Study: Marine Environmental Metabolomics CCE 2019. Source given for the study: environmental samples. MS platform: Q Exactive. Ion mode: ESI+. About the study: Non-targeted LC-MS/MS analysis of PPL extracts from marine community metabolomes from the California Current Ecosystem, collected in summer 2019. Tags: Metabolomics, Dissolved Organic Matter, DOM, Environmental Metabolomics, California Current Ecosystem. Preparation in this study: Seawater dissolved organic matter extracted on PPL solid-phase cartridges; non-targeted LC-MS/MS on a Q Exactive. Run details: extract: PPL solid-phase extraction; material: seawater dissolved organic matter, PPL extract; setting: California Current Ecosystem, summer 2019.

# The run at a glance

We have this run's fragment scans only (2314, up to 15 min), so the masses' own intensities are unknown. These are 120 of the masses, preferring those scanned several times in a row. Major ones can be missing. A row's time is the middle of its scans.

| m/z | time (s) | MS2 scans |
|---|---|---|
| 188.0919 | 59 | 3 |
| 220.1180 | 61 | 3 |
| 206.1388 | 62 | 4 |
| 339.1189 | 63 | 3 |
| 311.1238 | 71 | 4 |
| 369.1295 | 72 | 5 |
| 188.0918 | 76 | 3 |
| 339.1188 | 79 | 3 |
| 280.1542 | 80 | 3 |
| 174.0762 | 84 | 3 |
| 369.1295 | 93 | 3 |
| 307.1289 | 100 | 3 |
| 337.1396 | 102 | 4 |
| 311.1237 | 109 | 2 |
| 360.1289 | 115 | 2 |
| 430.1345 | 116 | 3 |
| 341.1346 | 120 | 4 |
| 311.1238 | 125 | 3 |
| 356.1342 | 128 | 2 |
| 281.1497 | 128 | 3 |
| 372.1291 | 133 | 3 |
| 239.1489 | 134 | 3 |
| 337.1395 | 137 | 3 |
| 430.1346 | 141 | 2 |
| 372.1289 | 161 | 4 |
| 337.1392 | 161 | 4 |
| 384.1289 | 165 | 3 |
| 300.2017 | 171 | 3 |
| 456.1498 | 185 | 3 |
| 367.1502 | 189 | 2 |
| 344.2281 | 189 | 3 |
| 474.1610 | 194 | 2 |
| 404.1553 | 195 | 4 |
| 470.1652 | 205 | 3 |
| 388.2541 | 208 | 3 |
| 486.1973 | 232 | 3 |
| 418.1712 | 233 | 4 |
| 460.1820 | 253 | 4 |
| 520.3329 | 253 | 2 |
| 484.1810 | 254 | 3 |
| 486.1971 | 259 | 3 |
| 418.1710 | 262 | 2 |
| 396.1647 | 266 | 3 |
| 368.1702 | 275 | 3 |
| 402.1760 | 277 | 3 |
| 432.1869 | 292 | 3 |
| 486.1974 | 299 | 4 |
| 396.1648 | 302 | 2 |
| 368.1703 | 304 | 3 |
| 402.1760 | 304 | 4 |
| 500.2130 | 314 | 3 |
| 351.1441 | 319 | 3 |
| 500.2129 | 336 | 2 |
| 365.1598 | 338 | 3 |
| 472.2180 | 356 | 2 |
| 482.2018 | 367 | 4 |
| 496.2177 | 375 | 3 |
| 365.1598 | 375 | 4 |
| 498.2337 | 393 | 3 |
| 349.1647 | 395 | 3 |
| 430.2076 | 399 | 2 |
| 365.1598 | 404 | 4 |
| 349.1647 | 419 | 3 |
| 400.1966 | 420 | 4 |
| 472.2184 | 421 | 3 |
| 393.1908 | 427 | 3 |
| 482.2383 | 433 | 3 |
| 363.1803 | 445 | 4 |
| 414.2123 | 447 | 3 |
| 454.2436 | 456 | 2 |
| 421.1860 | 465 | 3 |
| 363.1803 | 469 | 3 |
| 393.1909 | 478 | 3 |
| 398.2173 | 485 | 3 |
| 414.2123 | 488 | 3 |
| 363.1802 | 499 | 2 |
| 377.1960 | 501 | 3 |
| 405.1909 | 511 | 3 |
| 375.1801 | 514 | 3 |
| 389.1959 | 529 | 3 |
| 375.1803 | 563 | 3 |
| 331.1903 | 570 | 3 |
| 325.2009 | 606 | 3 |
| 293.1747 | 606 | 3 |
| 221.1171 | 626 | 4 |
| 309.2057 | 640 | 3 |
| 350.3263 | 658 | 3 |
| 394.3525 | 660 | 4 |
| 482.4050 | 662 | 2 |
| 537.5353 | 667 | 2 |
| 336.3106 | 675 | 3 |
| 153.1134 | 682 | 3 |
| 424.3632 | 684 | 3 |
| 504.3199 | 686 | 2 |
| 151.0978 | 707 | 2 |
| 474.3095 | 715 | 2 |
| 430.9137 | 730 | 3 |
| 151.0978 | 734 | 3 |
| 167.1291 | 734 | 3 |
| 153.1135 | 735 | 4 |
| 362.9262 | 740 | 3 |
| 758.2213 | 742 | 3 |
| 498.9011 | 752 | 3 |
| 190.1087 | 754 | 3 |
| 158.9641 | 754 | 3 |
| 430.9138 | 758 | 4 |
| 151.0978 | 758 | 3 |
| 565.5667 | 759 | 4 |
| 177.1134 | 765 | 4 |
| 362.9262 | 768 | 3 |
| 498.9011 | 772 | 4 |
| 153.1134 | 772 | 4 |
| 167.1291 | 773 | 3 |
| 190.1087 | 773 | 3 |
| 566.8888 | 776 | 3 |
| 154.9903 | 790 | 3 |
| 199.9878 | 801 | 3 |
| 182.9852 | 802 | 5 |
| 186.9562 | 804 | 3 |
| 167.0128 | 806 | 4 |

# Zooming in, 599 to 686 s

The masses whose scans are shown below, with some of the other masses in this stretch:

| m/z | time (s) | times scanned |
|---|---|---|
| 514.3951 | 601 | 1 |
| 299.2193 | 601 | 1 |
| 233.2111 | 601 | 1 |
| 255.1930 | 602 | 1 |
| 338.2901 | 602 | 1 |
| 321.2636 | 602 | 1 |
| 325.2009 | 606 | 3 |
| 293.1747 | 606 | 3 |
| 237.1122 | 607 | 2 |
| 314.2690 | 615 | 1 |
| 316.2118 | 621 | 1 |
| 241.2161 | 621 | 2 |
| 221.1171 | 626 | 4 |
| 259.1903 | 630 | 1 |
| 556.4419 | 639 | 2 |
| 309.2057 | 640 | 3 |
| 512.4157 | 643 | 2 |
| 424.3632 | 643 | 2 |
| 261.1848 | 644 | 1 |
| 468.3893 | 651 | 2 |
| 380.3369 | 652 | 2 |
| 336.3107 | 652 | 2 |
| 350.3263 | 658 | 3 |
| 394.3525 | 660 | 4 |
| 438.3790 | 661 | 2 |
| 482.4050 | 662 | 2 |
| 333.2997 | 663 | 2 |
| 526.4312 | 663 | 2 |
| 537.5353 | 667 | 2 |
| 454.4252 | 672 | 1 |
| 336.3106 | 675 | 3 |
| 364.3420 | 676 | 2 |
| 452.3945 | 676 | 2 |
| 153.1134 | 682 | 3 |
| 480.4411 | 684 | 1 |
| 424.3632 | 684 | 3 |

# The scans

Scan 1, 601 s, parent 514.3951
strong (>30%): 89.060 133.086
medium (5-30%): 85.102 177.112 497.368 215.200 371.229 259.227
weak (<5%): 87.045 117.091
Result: [M+NH4]+ of C25H52O9; best candidate, uncertain: CCCCCCCCCOCCOCCOCCOCCOCCOCCOCCOCCO. Estimated probability 0.64. Class: Organooxygen compounds.
Assigned peaks:
85.102 C6H13+
87.045 C4H7O2+
89.060 C4H9O2+
117.091 C6H13O2+
133.086 C6H13O3+
177.112 C8H17O4+
215.200 C13H27O2+
259.227 C15H31O3+
371.229 C16H35O9+
Structure candidates for C25H52O9 [M+NH4]+, most likely first:
0.64 CCCCCCCCCOCCOCCOCCOCCOCCOCCOCCOCCO
0.36 not listed

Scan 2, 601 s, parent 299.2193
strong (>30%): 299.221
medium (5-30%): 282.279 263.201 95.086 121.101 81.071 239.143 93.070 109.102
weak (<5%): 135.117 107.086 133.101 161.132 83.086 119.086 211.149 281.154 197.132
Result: Fragments with one fitting formula: 95.086 C7H11+, 93.070 C7H9+, 83.086 C6H11+, 81.071 C6H9+.

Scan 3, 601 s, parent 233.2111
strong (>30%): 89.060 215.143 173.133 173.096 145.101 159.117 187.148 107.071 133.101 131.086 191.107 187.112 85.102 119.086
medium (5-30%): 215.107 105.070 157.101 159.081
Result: Tentatively 2-(2-nonoxyethoxy)ethanol, CCCCCCCCCOCCOCCO or a related isomer (C13H28O3, [M+H]+). Much of the strong signal is not assigned to this ion.

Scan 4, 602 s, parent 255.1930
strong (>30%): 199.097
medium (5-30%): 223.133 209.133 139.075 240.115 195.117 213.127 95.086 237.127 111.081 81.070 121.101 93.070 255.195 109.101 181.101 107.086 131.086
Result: Comes out with scan 3, and together they fit one molecule, C13H28O3, as [M+H]+ there and [M+Na]+ here. So this ion is probably C13H28NaO3+.

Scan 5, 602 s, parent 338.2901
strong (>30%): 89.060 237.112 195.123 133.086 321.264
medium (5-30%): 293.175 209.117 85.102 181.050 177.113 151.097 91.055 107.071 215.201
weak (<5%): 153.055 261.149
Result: Tentatively 2-[2-[2-(2-nonoxyethoxy)ethoxy]ethoxy]ethanol, CCCCCCCCCOCCOCCOCCOCCO or a related isomer (C17H36O5, [M+NH4]+). Estimated probability 0.50. Class: Organooxygen compounds.
Assigned peaks:
85.102 C6H13+
91.055 C7H7+
107.071 C4H11O3+
151.097 C6H15O4+
195.123 C8H19O5+
Structure candidates for C17H36O5 [M+NH4]+, most likely first:
0.18 2-[2-[2-(2-nonoxyethoxy)ethoxy]ethoxy]ethanol, CCCCCCCCCOCCOCCOCCOCCO
0.82 not listed

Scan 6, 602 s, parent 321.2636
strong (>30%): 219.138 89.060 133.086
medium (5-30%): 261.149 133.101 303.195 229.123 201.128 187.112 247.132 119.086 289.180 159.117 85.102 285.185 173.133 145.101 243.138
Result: Elutes with scan 5, and the two masses fit one molecule, C17H36O5, as [M+NH4]+ there and [M+H]+ here. The ion is then C17H37O5+.

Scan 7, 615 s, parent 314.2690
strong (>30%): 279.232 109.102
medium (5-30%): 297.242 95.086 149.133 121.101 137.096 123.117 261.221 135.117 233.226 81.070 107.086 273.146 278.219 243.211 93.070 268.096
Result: Ion C18H36NO3+, likely [M+NH4]+ of C18H32O3; structure open.

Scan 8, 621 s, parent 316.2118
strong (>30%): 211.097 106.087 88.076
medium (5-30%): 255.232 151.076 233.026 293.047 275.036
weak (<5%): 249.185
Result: Best ion formula, uncertain: C16H30NO5+. Estimated probability 0.85.
Assigned peaks:
151.076 C9H11O2+

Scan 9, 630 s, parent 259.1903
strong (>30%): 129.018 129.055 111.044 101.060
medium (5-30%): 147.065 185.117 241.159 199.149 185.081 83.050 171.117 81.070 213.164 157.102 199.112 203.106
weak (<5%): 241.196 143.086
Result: Ion C14H27O4+, likely [M+H]+ of C14H26O4; structure open. Estimated probability 0.99. Class: Fatty Acyls.
Assigned peaks:
81.070 C6H9+
83.050 C5H7O+
101.060 C5H9O2+
111.044 C6H7O2+
129.055 C6H9O3+
143.086 C11H11+
147.065 C6H11O4+
157.102 C12H13+
171.117 C13H15+
185.117 C10H17O3+
Structure candidates for C14H26O4 [M+H]+, most likely first:
0.09 Diisobutyl adipate, CC(C)COC(=O)CCCCC(=O)OCC(C)C
0.07 dibutyladipate, CCCCOC(=O)CCCCC(=O)OCCCC
0.84 not listed

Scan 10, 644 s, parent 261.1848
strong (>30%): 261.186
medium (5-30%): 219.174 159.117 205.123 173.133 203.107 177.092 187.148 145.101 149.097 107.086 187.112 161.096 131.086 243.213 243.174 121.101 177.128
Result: Composition C17H25O2+; not identified further. Estimated probability 1.00.
Assigned peaks:
107.086 C8H11+
121.101 C9H13+
131.086 C10H11+
145.101 C11H13+
149.097 C10H13O+
159.117 C12H15+
161.096 C11H13O+
173.133 C13H17+
177.092 C11H13O2+
177.128 C12H17O+
187.112 C13H15O+
187.148 C14H19+
203.107 C13H15O2+
205.123 C13H17O2+
243.174 C17H23O+
261.186 C17H25O2+ (precursor)

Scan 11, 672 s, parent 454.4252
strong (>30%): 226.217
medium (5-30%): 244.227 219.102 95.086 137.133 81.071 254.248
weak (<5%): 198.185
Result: Ion C28H56NO3+, likely [M+H]+ of C28H55NO3; structure open. Estimated probability 0.81.
Assigned peaks:
81.071 C6H9+
95.086 C7H11+
137.133 C10H17+
198.185 C12H24NO+
226.217 C14H28NO+
244.227 C14H30NO2+
254.248 C16H32NO+

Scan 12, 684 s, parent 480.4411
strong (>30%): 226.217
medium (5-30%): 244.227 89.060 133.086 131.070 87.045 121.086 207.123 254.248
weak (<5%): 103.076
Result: Fragments with one fitting formula: 133.086 C6H13O3+, 131.070 C6H11O3+, 121.086 C5H13O3+, 89.060 C4H9O2+, 87.045 C4H7O2+. Often a marker: 133.086 (polyethylene glycol unit), 89.060 (polyethylene glycol unit); isomers are possible.

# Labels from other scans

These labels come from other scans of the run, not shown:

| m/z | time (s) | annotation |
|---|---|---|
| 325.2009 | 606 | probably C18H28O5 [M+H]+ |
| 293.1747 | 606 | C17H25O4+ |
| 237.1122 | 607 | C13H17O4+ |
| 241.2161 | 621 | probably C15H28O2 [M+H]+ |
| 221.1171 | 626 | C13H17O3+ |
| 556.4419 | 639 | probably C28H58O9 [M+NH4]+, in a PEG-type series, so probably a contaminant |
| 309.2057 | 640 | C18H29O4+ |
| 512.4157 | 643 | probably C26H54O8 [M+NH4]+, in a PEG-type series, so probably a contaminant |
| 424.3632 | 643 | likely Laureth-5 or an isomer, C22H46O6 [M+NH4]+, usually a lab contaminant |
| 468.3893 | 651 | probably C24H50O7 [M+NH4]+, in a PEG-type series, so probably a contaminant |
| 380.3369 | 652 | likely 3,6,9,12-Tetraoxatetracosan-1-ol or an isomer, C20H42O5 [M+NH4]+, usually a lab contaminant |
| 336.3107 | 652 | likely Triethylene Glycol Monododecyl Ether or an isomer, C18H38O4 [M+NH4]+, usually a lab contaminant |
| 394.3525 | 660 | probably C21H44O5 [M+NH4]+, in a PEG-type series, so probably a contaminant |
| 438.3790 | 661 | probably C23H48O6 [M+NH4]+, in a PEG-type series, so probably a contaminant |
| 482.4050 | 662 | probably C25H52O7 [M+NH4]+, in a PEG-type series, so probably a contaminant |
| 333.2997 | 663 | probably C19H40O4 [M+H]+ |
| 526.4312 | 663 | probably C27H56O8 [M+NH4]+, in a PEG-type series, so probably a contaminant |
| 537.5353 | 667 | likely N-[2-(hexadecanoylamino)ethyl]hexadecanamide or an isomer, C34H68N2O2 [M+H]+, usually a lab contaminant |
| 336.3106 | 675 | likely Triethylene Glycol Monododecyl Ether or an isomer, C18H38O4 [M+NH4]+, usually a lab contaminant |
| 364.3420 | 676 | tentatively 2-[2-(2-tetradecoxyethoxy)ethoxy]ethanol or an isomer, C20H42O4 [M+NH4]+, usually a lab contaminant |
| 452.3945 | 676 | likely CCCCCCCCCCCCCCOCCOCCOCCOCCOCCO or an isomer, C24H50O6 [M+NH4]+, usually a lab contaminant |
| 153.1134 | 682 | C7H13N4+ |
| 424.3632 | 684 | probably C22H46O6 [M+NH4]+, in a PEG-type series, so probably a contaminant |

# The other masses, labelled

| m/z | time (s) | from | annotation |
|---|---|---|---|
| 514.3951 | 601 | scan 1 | tentatively CCCCCCCCCOCCOCCOCCOCCOCCOCCOCCOCCO, C25H52O9 [M+NH4]+, usually a lab contaminant |
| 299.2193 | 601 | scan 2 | unknown |
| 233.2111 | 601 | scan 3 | tentatively 2-(2-nonoxyethoxy)ethanol or an isomer, C13H28O3 [M+H]+ (the spectrum may be mixed), usually a lab contaminant |
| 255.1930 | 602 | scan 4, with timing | probably [M+Na]+ of the molecule that gives 233.2111 (tentatively 2-(2-nonoxyethoxy)ethanol or an isomer), usually a lab contaminant |
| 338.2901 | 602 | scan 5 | tentatively 2-[2-[2-(2-nonoxyethoxy)ethoxy]ethoxy]ethanol or an isomer, C17H36O5 [M+NH4]+, usually a lab contaminant |
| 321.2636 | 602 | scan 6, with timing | probably [M+H]+ of the molecule that gives 338.2901 (C17H36O5), usually a lab contaminant |
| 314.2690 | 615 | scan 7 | probably C18H32O3 [M+NH4]+ |
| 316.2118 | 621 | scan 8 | tentatively C16H30NO5+ |
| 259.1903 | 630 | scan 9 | probably C14H26O4 [M+H]+ |
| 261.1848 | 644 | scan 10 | C17H25O2+ |
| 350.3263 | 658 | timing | probably [M+NH4]+ of the molecule that gives 333.2997 (C19H40O4) |
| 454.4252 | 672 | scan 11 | probably C28H55NO3 [M+H]+ |
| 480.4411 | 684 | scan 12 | unknown |

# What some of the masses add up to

- At 601 s, 2 masses probably come from one molecule, tentatively 2-(2-nonoxyethoxy)ethanol or an isomer (C13H28O3), usually a lab contaminant: 233.2111 [M+H]+ and 255.1930 [M+Na]+.
- At 602 s, 2 masses probably come from one molecule, tentatively 2-[2-[2-(2-nonoxyethoxy)ethoxy]ethoxy]ethanol or an isomer (C17H36O5), usually a lab contaminant: 338.2901 [M+NH4]+ and 321.2636 [M+H]+.
- At 663 s, 2 masses probably come from one molecule, C19H40O4: 333.2997 [M+H]+ and 350.3263 [M+NH4]+.